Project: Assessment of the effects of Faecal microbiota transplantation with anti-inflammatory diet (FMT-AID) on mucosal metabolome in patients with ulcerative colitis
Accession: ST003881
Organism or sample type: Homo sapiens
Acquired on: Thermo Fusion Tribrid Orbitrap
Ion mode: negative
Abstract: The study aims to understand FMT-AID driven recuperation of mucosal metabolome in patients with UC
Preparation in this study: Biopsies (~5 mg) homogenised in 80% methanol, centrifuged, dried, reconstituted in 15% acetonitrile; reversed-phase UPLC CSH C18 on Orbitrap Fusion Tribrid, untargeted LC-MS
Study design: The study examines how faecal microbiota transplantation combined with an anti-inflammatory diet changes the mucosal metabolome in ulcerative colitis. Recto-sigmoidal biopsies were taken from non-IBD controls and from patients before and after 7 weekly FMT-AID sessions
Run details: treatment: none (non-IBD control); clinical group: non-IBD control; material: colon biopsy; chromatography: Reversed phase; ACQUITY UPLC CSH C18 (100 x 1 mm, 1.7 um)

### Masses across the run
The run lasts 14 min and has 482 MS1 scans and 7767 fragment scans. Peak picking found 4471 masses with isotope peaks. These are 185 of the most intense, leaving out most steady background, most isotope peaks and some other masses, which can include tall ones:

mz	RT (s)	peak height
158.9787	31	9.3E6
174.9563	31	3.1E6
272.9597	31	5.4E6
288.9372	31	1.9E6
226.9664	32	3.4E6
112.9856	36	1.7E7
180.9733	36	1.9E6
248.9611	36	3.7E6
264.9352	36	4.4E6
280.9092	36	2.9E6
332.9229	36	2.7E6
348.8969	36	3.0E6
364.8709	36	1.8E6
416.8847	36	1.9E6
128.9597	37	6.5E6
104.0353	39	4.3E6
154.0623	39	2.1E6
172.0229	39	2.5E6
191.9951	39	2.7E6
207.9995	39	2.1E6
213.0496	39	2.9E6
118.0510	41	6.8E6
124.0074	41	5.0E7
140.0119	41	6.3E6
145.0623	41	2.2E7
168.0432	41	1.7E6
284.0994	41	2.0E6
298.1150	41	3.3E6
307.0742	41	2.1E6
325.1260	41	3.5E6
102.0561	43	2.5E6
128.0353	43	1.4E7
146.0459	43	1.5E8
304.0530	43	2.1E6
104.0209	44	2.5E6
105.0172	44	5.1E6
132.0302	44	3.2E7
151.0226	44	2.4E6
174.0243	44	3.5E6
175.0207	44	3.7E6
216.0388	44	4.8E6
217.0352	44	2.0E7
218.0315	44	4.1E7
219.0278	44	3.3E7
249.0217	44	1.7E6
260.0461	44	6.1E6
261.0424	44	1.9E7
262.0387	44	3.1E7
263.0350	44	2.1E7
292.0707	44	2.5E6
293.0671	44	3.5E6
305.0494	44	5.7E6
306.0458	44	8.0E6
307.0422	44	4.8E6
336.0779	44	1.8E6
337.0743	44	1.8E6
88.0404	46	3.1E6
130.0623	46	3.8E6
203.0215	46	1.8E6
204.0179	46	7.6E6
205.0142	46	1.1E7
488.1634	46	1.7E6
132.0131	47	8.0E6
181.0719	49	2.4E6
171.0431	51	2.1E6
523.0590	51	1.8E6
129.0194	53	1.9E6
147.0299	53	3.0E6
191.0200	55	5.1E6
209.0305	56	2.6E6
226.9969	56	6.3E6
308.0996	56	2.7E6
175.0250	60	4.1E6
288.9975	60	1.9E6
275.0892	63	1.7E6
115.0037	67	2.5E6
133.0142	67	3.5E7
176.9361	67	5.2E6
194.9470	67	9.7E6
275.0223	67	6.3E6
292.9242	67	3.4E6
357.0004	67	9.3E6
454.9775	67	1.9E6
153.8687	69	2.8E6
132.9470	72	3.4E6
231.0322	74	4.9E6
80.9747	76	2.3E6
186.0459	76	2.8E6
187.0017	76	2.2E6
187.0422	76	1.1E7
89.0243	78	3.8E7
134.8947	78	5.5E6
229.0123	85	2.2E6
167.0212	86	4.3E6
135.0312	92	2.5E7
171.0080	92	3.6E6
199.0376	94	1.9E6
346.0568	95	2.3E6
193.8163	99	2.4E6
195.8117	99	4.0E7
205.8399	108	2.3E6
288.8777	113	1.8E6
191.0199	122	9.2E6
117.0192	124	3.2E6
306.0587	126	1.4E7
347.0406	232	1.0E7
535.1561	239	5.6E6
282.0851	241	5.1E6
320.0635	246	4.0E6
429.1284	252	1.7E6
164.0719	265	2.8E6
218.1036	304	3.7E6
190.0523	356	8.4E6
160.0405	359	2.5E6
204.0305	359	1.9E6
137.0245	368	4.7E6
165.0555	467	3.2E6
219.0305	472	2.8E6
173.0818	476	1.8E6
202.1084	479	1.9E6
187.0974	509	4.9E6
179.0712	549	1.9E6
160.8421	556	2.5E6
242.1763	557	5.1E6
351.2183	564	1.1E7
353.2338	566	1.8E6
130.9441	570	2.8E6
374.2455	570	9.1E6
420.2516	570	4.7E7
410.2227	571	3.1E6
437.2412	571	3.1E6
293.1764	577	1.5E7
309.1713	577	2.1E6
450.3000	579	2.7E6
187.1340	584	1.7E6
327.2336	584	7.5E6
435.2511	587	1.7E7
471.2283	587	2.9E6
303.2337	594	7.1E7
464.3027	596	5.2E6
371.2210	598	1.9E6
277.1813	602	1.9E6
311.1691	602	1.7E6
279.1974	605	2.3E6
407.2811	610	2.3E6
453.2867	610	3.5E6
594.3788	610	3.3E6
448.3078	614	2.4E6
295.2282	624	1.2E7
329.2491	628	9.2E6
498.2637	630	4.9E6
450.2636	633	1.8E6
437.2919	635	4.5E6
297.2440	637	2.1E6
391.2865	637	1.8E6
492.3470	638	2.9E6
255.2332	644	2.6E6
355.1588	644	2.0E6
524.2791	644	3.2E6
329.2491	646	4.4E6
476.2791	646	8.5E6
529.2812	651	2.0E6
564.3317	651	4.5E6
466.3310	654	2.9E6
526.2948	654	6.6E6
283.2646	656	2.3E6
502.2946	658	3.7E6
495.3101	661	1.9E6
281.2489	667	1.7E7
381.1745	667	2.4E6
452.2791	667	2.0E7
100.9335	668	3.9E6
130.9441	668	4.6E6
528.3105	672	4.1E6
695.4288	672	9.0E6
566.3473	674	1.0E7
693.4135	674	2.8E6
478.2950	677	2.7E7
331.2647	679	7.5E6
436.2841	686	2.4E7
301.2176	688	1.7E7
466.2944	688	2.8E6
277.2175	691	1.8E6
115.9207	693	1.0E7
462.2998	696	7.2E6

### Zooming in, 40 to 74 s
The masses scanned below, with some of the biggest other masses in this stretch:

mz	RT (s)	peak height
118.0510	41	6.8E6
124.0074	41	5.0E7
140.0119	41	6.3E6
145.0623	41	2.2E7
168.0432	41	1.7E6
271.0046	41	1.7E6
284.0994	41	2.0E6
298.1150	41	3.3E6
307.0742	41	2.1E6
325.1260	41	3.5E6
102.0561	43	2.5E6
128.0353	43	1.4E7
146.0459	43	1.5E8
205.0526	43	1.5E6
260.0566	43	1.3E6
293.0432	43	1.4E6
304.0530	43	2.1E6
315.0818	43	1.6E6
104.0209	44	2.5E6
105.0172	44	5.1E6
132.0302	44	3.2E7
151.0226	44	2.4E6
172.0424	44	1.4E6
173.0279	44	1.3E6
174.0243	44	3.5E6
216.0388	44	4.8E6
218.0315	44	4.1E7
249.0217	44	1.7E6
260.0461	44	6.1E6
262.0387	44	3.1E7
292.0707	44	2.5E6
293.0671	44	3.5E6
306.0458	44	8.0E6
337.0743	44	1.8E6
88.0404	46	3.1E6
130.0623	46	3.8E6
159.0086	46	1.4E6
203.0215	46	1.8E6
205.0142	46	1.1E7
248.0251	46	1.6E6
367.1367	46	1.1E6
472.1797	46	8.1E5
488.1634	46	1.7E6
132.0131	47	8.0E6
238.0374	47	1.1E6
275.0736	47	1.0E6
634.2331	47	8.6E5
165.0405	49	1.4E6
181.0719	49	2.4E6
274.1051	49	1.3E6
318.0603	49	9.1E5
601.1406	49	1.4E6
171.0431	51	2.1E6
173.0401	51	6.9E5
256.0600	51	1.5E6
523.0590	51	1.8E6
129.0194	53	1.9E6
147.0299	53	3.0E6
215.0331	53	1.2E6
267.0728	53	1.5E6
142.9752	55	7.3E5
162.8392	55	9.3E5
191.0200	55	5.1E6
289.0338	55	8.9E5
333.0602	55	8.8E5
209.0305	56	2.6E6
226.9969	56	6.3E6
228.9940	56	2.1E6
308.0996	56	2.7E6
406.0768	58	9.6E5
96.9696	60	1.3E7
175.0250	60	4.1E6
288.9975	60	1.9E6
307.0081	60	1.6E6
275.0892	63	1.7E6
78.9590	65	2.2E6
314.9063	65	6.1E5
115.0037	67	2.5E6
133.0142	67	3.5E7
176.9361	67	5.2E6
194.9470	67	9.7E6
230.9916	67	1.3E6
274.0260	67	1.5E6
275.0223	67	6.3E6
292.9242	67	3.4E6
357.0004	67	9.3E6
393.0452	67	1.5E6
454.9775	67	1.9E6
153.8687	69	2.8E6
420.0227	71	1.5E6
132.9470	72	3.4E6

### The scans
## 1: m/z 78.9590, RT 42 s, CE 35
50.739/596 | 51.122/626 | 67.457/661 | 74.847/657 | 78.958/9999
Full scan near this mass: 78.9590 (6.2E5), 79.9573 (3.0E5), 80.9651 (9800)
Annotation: Composition O3P-; not identified further. Possibly formed in the source.

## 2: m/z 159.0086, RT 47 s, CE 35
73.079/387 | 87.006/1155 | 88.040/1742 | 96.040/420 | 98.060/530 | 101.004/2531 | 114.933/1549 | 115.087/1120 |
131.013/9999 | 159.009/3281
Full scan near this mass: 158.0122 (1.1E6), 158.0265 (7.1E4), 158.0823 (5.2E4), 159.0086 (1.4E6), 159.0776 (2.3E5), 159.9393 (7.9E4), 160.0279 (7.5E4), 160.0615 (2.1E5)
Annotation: Neutral losses: CO to 131.013.

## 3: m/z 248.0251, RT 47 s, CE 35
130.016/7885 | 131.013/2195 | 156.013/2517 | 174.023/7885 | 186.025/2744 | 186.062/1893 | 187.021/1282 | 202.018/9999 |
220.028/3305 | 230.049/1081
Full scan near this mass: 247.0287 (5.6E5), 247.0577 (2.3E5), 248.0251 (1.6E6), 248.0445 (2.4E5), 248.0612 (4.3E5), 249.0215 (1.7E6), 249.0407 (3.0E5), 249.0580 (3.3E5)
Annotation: Neutral losses: CO to 220.028, CH2O2 to 202.018, C2H2O3 to 174.023.

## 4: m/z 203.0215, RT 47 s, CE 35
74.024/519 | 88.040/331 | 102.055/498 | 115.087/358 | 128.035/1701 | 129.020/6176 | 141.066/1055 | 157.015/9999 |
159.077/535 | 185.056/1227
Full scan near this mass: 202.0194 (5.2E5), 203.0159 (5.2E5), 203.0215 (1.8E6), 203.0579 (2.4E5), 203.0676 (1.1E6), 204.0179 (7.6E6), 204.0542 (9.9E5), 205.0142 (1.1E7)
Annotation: Neutral losses: CH2O2 to 157.015, C2H2O3 to 129.020. The spectrum may be mixed.

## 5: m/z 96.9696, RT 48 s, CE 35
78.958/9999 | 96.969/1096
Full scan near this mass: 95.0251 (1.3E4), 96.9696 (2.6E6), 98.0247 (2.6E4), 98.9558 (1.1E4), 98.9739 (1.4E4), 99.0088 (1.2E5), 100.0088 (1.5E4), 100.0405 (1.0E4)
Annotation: Composition H2O4P-; not identified further. Possibly formed in the source. Confidence 0.96.
Peak formulas, by exact mass:
m/z 78.958 O3P- loss of H2O
m/z 96.969 precursor

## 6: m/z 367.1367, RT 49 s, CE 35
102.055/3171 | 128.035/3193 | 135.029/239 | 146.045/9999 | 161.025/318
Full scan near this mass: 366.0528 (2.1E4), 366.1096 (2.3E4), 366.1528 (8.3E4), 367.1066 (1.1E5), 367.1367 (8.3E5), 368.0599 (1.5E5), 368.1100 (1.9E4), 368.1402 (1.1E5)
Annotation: Not annotated.

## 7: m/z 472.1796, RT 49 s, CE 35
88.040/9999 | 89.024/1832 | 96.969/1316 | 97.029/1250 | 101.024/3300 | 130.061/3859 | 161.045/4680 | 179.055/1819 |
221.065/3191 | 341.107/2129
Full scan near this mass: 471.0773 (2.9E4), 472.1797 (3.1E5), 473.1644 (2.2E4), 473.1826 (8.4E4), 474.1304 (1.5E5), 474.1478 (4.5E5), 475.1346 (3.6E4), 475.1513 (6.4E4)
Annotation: No confident match or formula.

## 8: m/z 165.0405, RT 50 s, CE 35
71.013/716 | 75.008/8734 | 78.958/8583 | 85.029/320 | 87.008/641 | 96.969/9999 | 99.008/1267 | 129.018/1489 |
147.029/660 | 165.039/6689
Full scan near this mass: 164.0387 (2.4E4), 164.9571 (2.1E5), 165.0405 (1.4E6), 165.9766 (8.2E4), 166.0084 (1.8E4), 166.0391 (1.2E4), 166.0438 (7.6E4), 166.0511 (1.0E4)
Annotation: Composition C5H9O6-; not identified further. This ion alone may not settle the call. Much of the strong signal is not assigned to this ion.

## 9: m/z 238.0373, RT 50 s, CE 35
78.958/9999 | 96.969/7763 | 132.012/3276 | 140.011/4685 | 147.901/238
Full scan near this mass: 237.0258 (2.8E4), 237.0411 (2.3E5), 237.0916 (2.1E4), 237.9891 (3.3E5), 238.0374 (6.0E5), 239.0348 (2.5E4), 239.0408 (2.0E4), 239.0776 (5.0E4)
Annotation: Likely inorganic or metal-containing ion. Confidence 0.80.

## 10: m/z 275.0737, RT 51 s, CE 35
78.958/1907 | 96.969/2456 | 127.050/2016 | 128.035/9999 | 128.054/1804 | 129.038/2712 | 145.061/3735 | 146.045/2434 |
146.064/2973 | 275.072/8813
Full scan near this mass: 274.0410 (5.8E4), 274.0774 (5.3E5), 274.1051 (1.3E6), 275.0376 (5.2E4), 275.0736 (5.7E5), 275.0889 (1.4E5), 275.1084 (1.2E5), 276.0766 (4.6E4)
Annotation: Unknown.

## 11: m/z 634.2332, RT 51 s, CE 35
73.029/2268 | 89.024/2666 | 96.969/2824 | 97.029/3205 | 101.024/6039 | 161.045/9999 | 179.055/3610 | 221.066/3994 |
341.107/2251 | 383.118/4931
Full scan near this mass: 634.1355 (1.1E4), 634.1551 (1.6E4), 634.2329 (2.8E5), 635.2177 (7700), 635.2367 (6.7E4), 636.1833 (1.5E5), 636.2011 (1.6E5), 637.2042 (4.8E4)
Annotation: Ranked ion formulas (unconfirmed): C20H45NO19P-, score 0.32.

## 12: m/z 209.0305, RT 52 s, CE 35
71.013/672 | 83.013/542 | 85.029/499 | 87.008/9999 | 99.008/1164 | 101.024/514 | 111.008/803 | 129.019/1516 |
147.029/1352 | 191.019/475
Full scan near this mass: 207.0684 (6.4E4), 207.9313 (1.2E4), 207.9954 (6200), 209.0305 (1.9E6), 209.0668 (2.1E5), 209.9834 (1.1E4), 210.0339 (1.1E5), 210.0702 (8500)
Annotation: Likely formula C6H10O8 ([M-H]-, ion C6H9O8-). Confidence 0.96.
Ranked candidates for C6H10O8 [M-H]-:
8% 2-hydroxy-2-(1,2,3-trihydroxypropyl)propanedioic acid, O=C(O)C(O)(C(=O)O)C(O)C(O)CO
5% O=C(O)C(=O)C(O)C(O)C(O)C(O)O (in silico)
87% something else
Peak formulas, by exact mass:
m/z 71.013 C3H3O2-
m/z 83.013 C4H3O2-
m/z 85.029 C4H5O2-
m/z 87.008 C3H3O3-
m/z 99.008 C4H3O3-
m/z 101.024 C4H5O3-
m/z 111.008 C5H3O3-
m/z 129.019 C5H5O4- loss of CH4O4
m/z 147.029 C5H7O5- loss of CH2O3
m/z 191.019 C6H7O7- loss of H2O

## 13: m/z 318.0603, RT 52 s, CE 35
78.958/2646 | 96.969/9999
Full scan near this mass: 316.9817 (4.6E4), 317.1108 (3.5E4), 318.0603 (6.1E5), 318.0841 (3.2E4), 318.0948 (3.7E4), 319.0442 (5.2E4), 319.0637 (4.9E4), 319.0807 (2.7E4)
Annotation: Likely formula C8H18NO10P ([M-H]-, ion C8H17NO10P-). Confidence 0.81.
Ranked candidates:
10% Glucosamine 6-phosphate, NC1C(O)OC(COP(=O)(O)O)C(O)C1O as [M+CH3COO]-
4% N-Gluconyl ethanolamine phosphate, O=C(NCCOP(=O)(O)O)C(O)C(O)C(O)C(O)CO as [M-H]-
86% something else
Peak formulas, by exact mass:
m/z 78.958 O3P-
m/z 96.969 H2O4P-

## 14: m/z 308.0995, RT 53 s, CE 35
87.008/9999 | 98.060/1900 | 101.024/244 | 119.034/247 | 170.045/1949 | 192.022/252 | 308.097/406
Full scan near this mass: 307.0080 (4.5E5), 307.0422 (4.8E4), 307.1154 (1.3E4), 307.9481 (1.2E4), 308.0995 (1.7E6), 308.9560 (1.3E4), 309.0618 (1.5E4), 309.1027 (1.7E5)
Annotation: Neutral formula C11H19NO9 ([M-H]-); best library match N-acetylneuraminate, SMILES CC(=O)NC1C(O)CC(O)(C(=O)O)OC1C(O)C(O)CO. The spectrum does not separate it from Aceneuramic acid (CC(=O)NC(C(O)CC(=O)C(=O)O)C(O)C(O)C(O)CO). Class: Organic oxygen compounds > Organooxygen compounds.
Peak formulas, by exact mass:
m/z 87.008 C3H3O3-
m/z 98.060 C5H8NO-
m/z 101.024 C4H5O3-
m/z 119.034 C4H7O4-
m/z 170.045 C7H8NO4-
m/z 308.097 precursor

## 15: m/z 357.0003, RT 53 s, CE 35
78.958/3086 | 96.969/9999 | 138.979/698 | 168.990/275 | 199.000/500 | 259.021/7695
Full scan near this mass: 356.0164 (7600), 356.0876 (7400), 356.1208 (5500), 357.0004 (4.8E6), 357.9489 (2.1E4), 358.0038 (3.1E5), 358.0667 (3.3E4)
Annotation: Composition C6H15O13P2-; not identified further. Confidence 0.99.
Peak formulas, by exact mass:
m/z 78.958 O3P-
m/z 96.969 H2O4P-
m/z 138.979 C2H4O5P-
m/z 199.000 C4H8O7P-
m/z 259.021 C6H12O9P- loss of H3PO4

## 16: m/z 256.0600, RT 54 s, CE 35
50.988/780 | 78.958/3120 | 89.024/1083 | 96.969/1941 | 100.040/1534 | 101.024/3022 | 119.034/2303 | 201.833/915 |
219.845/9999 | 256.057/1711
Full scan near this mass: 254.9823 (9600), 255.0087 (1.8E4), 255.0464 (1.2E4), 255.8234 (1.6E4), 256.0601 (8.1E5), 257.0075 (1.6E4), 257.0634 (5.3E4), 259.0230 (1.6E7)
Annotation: Best ion formula, uncertain: C8H15ClNO6-. This scan alone may not settle the call. Confidence 0.81.
Peak formulas, by exact mass:
m/z 78.958 CClO2-
m/z 89.024 C3H5O3-
m/z 96.969 CH2ClO3-
m/z 100.040 C4H6NO2-
m/z 101.024 C4H5O3-
m/z 119.034 C4H7O4-
m/z 256.057 precursor

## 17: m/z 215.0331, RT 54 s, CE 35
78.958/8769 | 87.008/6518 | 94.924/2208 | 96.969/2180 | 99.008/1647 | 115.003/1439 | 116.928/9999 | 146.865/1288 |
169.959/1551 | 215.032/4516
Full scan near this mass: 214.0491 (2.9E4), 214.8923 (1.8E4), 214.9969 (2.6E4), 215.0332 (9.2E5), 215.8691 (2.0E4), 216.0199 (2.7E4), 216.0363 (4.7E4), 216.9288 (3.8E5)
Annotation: Composition C5H12O7P-; not identified further. Confidence 0.98. Class: Organic phosphoric acids and derivatives.
Peak formulas, by exact mass:
m/z 78.958 O3P-
m/z 87.008 C3H3O3-
m/z 96.969 H2O4P-
m/z 99.008 C4H3O3-
m/z 115.003 C4H3O4-
m/z 215.032 precursor

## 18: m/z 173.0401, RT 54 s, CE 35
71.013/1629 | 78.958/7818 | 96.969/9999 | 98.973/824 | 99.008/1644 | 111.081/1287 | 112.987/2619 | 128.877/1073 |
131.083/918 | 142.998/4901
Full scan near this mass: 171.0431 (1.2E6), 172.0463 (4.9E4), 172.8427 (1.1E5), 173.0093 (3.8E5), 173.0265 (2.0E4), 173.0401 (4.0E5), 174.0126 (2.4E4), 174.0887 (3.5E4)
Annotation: Not annotated. The spectrum may be mixed.

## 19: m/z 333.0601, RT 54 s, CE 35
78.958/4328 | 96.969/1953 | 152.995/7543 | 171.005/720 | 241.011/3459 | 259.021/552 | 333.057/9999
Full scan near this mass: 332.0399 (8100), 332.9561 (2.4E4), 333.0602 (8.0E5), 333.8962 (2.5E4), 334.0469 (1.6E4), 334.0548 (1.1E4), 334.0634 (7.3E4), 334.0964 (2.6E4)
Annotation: Likely formula C9H19O11P ([M-H]-, ion C9H18O11P-). Confidence 1.00. Class: Glycerophospholipids.
Ranked candidates for C9H19O11P [M-H]-:
49% Glycerylphosphoinositol, O=P(O)(OCC(O)CO)OC1C(O)C(O)C(O)C(O)C1O
7% O=P(O)(OCC(O)CO)OC1OC(CO)C(O)C(O)C1O
3% O=P(O)(OC(CO)CO)OC1C(O)C(O)C(O)C(O)C1O (in silico)
41% something else
Peak formulas, by exact mass:
m/z 78.958 O3P-
m/z 96.969 H2O4P-
m/z 152.995 C3H6O5P-
m/z 171.005 C3H8O6P-
m/z 241.011 C6H10O8P- loss of C3H8O3
m/z 259.021 C6H12O9P- loss of C3H6O2
m/z 333.057 precursor

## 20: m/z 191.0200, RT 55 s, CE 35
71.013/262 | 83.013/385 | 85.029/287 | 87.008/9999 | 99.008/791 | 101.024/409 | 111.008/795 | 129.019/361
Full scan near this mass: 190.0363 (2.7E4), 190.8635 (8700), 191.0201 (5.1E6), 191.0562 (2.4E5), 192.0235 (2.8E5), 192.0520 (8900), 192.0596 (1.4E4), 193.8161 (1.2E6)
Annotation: Appears at about the same time as scan 12, and the two masses fit one molecule, C6H10O8, as [M-H]- there and [M-H-H2O]- here. The ion is then C6H7O7-.
Peak formulas, by exact mass:
m/z 87.008 C3H3O3-
m/z 99.008 C4H3O3- loss of C2H4O4
m/z 101.024 C4H5O3- loss of C2H2O4
m/z 111.008 C5H3O3- loss of CH4O4

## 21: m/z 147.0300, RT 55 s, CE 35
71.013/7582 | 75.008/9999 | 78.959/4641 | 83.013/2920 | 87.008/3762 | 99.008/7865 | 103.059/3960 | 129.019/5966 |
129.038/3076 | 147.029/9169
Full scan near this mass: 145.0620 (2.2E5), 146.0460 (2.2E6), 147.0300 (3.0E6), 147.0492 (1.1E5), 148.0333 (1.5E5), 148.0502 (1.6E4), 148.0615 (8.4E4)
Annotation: Composition C5H7O5-; not identified further. Confidence 0.98.
Peak formulas, by exact mass:
m/z 71.013 C3H3O2- loss of C2H4O3
m/z 75.008 C2H3O3- loss of C3H4O2
m/z 83.013 C4H3O2- loss of CH2O2 + H2O
m/z 87.008 C3H3O3- loss of C2H4O2
m/z 99.008 C4H3O3- loss of CH4O2
m/z 129.019 C5H5O4- loss of H2O
m/z 147.029 precursor

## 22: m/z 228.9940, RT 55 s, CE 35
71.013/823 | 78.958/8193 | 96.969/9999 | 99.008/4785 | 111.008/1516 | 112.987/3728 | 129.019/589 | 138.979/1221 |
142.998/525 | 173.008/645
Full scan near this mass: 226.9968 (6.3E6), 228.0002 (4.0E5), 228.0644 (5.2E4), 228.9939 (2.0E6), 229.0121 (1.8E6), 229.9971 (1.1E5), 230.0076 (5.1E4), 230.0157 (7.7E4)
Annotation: Likely formula C6H9ClO7 ([M-H]-, ion C6H8ClO7-). What was isolated is the M+2 isotope of that ion. Confidence 0.75.

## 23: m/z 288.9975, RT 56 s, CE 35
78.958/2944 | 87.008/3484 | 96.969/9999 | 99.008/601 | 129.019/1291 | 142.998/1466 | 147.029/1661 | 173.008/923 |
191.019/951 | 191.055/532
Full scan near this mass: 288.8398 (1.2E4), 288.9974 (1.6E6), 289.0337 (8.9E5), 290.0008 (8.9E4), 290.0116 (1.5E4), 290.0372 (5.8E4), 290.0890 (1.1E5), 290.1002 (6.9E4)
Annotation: Likely formula C6H11O11P ([M-H]-, ion C6H10O11P-). Confidence 0.99.
Ranked candidates for C6H11O11P [M-H]-:
8% O=C(O)C(O)(C(=O)O)C(O)C(O)COP(=O)(O)O (in silico)
7% 2,3,4-trihydroxy-5-phosphonooxyhexanedioic acid, O=C(O)C(O)C(O)C(O)C(OP(=O)(O)O)C(=O)O
5% 2,3,5-trihydroxy-4-phosphonooxyadipic acid, O=C(O)C(O)C(O)C(OP(=O)(O)O)C(O)C(=O)O
3% O=C(O)C(=O)C(O)C(O)C(O)C(O)OP(=O)(O)O (in silico)
77% something else
Peak formulas, by exact mass:
m/z 78.958 O3P-
m/z 87.008 C3H3O3-
m/z 96.969 H2O4P-
m/z 99.008 C4H3O3-
m/z 129.019 C5H5O4-
m/z 142.998 C5H3O5-
m/z 147.029 C5H7O5-
m/z 191.019 C6H7O7- loss of H3PO4

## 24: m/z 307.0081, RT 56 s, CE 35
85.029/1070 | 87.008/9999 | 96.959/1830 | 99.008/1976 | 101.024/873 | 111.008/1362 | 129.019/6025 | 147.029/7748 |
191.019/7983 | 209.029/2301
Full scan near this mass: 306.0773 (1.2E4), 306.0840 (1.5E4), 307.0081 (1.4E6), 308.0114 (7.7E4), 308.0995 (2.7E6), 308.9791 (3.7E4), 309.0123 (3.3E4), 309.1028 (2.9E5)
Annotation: Composition C6H12O12P-; not identified further. This ion alone may not settle the call. Confidence 0.95.
Peak formulas, by exact mass:
m/z 85.029 C4H5O2-
m/z 87.008 C3H3O3-
m/z 99.008 C4H3O3-
m/z 101.024 C4H5O3-
m/z 111.008 C5H3O3-
m/z 129.019 C5H5O4-
m/z 147.029 C5H7O5-
m/z 209.029 C6H9O8- loss of H3PO4

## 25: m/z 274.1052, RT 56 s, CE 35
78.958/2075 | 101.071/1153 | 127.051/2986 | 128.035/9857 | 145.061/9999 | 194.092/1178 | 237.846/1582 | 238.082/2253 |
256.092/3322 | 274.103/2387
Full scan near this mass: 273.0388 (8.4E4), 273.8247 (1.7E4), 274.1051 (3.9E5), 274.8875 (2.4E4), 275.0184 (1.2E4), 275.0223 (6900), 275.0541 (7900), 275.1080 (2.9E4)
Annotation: Composition C10H16N3O6-; not identified further. Confidence 1.00. Class: Carboxylic acids and derivatives.
Peak formulas, by exact mass:
m/z 101.071 C4H9N2O-
m/z 127.051 C5H7N2O2-
m/z 128.035 C5H6NO3-
m/z 145.061 C5H9N2O3-
m/z 194.092 C9H12N3O2- loss of CH4O4
m/z 238.082 C10H12N3O4- loss of 2 H2O
m/z 256.092 C10H14N3O5- loss of H2O
m/z 274.103 precursor

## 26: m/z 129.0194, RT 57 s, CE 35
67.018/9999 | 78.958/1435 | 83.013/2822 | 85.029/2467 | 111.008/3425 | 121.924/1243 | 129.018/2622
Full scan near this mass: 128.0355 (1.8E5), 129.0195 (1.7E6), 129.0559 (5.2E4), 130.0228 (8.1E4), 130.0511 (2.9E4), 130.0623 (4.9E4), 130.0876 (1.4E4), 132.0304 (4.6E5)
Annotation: Composition C5H5O4-; not identified further. Confidence 1.00.
Peak formulas, by exact mass:
m/z 67.018 C4H3O- loss of CH2O3
m/z 83.013 C4H3O2- loss of CH2O2
m/z 85.029 C4H5O2- loss of CO2
m/z 111.008 C5H3O3- loss of H2O
m/z 129.018 precursor

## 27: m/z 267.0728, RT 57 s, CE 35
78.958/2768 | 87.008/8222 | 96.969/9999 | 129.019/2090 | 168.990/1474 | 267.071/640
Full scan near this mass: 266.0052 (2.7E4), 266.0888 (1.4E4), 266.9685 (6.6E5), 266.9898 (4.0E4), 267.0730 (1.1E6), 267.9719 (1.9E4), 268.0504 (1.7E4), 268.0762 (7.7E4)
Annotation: Composition C9H15O9-; not identified further. Much of the strong signal is not assigned to this ion.

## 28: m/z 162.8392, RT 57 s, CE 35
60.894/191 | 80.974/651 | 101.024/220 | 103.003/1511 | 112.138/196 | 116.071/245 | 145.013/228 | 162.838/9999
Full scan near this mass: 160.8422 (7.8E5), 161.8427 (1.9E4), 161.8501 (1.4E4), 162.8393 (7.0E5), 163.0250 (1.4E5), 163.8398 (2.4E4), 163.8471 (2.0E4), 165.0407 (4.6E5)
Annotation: Likely inorganic or metal-containing ion. This scan alone may not settle the call. Confidence 0.78.

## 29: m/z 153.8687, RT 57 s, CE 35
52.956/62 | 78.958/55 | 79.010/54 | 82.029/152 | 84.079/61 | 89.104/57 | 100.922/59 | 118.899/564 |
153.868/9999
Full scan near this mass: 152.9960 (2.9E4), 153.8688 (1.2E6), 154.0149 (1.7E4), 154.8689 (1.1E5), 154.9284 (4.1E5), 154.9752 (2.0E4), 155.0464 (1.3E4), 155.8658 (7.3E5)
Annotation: Likely inorganic or metal-containing ion. This scan alone may not settle the call. Confidence 0.78.

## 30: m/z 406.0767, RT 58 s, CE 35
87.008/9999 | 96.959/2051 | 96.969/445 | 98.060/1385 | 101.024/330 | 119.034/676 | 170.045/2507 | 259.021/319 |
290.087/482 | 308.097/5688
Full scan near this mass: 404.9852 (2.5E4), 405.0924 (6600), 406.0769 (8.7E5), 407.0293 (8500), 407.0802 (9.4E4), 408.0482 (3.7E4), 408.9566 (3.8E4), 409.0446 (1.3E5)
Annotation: Neutral losses: H3PO4 to 308.097. Ranked ion formulas (unconfirmed): C11H21NO13P-, score 0.69. If right, neutral C11H22NO13P, [M-H]-. If C11H21NO13P-: fragment formulas: 308.097 C11H18NO9-, 170.045 C7H8NO4-, 119.034 C4H7O4-, 98.060 C5H8NO-, 96.969 H2O4P-, 87.008 C3H3O3-.

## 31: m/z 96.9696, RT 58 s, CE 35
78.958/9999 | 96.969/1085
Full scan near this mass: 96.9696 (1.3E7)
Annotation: Composition H2O4P-; not identified further. Possibly formed in the source. Confidence 0.92.
Peak formulas, by exact mass:
m/z 78.958 O3P- loss of H2O
m/z 96.969 precursor

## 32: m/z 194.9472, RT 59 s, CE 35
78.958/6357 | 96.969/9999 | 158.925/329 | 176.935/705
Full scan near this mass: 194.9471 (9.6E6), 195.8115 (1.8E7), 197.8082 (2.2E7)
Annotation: Likely inorganic or metal-containing ion. Confidence 0.80.

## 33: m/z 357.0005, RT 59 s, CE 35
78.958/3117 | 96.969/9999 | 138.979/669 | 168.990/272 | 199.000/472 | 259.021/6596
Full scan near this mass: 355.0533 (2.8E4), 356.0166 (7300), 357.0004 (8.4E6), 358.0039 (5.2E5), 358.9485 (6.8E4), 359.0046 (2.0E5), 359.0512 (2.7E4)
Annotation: Composition C6H15O13P2-; not identified further. Confidence 0.99.
Peak formulas, by exact mass:
m/z 78.958 O3P-
m/z 96.969 H2O4P-
m/z 138.979 C2H4O5P-
m/z 199.000 C4H8O7P-
m/z 259.021 C6H12O9P- loss of H3PO4

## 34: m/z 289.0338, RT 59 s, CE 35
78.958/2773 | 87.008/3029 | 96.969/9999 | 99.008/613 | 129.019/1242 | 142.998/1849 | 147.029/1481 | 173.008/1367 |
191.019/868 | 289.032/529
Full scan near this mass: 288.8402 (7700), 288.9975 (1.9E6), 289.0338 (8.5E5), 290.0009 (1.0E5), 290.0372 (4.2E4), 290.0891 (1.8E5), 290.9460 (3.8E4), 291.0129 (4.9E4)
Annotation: Tentatively Sedoheptulose 7-phosphate, O=C(CO)C(O)C(O)C(O)C(O)COP(=O)(O)O (C7H15O10P, [M-H]-). Confidence 0.53. Class: Organooxygen compounds. The spectrum may be mixed.
Ranked candidates for C7H15O10P [M-H]-:
53% Sedoheptulose 7-phosphate, O=C(CO)C(O)C(O)C(O)C(O)COP(=O)(O)O
5% O=P(O)(O)OCC1OC(O)(CO)C(O)C(O)C1O
42% something else
Peak formulas, by exact mass:
m/z 78.958 O3P-
m/z 87.008 C3H3O3-
m/z 96.969 H2O4P-
m/z 99.008 C4H3O3-
m/z 129.019 C5H5O4-
m/z 142.998 C5H3O5-
m/z 147.029 C5H7O5-
m/z 173.008 C6H5O6-
m/z 191.019 C6H7O7-
m/z 289.032 precursor

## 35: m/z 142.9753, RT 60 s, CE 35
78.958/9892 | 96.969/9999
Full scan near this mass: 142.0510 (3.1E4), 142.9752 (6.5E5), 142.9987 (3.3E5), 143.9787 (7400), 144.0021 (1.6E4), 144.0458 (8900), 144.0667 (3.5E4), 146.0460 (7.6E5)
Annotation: Best ion formula, uncertain: CH4O6P-. Confidence 0.87.
Peak formulas, by exact mass:
m/z 78.958 O3P- loss of CH2O2 + H2O
m/z 96.969 H2O4P- loss of CH2O2

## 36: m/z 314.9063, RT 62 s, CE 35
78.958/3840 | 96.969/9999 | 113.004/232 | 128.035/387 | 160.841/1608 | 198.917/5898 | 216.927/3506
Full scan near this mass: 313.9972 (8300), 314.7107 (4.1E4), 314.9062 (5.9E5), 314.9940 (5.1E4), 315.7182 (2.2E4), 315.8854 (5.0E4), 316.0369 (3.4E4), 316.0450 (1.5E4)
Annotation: Likely inorganic or metal-containing ion. Confidence 0.80.

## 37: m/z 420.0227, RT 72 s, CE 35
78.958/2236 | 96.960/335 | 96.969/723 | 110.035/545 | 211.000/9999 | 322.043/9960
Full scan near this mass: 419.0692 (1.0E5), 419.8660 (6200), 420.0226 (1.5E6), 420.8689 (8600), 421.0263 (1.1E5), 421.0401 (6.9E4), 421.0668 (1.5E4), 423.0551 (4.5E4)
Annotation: Neutral losses: H3PO4 to 322.043. Ranked ion formulas (unconfirmed): C9H16N3O12P2-, score 0.82. If right, neutral C9H17N3O12P2, [M-H]-. If C9H16N3O12P2-: assigned ions: 322.043 C9H13N3O8P-, 211.000 C5H8O7P-, 110.035 C4H4N3O-, 96.969 H2O4P-, 78.958 O3P-.

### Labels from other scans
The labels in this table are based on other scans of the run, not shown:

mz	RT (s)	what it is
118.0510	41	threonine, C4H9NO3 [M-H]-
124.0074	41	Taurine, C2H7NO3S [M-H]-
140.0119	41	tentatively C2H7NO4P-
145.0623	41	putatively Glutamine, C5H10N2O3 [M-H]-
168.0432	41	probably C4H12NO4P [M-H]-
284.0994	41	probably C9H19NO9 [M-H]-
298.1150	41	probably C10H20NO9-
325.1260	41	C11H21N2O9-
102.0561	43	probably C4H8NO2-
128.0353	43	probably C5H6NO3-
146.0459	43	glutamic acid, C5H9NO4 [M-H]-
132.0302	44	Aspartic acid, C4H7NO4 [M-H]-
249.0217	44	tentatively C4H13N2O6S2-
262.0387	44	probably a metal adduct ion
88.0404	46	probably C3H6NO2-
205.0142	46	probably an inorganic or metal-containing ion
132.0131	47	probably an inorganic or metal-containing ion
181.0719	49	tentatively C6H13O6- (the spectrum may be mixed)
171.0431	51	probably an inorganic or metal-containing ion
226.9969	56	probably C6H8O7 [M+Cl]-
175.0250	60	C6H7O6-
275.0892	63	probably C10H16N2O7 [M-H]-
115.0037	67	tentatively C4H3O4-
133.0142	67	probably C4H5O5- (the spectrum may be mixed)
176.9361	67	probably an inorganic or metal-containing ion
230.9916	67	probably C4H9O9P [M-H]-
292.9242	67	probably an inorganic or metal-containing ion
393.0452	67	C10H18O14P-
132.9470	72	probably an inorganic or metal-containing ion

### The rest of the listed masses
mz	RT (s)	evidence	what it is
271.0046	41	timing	probably [2M+Na-2H]- of the molecule that gives 124.0074 (Taurine)
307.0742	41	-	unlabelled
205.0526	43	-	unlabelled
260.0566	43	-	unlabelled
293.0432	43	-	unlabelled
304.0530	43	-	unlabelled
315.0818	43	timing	probably [2M+Na-2H]- of the molecule that gives 146.0459 (glutamic acid)
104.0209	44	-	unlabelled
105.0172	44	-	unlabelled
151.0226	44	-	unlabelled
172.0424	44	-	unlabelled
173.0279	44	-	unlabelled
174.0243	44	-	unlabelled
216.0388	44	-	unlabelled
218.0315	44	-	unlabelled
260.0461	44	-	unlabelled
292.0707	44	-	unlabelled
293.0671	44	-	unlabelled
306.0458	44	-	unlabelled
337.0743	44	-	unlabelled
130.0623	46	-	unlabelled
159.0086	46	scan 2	unlabelled
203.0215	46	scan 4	unlabelled
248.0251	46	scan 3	unlabelled
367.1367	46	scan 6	unlabelled
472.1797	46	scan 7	unlabelled
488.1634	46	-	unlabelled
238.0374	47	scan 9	probably an inorganic or metal-containing ion
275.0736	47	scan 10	unlabelled
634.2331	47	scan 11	unlabelled
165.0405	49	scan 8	probably C5H9O6- (the spectrum may be mixed)
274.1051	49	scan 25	C10H16N3O6-
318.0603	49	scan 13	probably C8H18NO10P [M-H]-
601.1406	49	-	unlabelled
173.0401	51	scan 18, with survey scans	probably an isotope peak of 171.0431
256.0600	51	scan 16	tentatively C8H15ClNO6-
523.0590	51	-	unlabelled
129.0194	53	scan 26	C5H5O4-
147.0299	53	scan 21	C5H7O5-
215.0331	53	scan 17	C5H12O7P-
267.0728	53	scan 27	probably C9H15O9- (the spectrum may be mixed)
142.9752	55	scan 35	tentatively CH4O6P-
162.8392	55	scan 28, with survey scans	probably an isotope peak of 160.8422
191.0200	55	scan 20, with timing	probably [M-H-H2O]- of the molecule that gives 209.0305 (C6H10O8)
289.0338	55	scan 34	tentatively Sedoheptulose 7-phosphate, C7H15O10P [M-H]- (the spectrum may be mixed)
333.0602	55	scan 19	probably C9H19O11P [M-H]-
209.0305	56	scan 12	probably C6H10O8 [M-H]-
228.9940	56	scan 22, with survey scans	probably an isotope peak of 226.9969
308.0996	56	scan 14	putatively N-acetylneuraminate or an isomer, C11H19NO9 [M-H]-
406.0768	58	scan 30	unlabelled
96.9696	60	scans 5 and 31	probably H2O4P-
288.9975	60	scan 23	probably C6H11O11P [M-H]-
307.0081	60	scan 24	probably C6H12O12P-
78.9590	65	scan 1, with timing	O3P-, probably an in-source fragment of the molecule that gives 96.9696 (H2O4P-)
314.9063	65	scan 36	probably an inorganic or metal-containing ion
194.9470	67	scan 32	probably an inorganic or metal-containing ion
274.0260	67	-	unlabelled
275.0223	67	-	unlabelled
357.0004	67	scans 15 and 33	C6H15O13P2-
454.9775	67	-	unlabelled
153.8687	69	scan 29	probably an inorganic or metal-containing ion
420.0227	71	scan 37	unlabelled

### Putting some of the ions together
- At 41 s, 2 masses probably come from one molecule, Taurine (C2H7NO3S): 124.0074 [M-H]- and 271.0046 [2M+Na-2H]-.
- At 43 s, 2 masses probably come from one molecule, glutamic acid (C5H9NO4): 146.0459 [M-H]- and 315.0818 [2M+Na-2H]-.
- At 56 s, 2 masses probably come from one molecule, C6H10O8: 209.0305 [M-H]- and 191.0200 [M-H-H2O]-.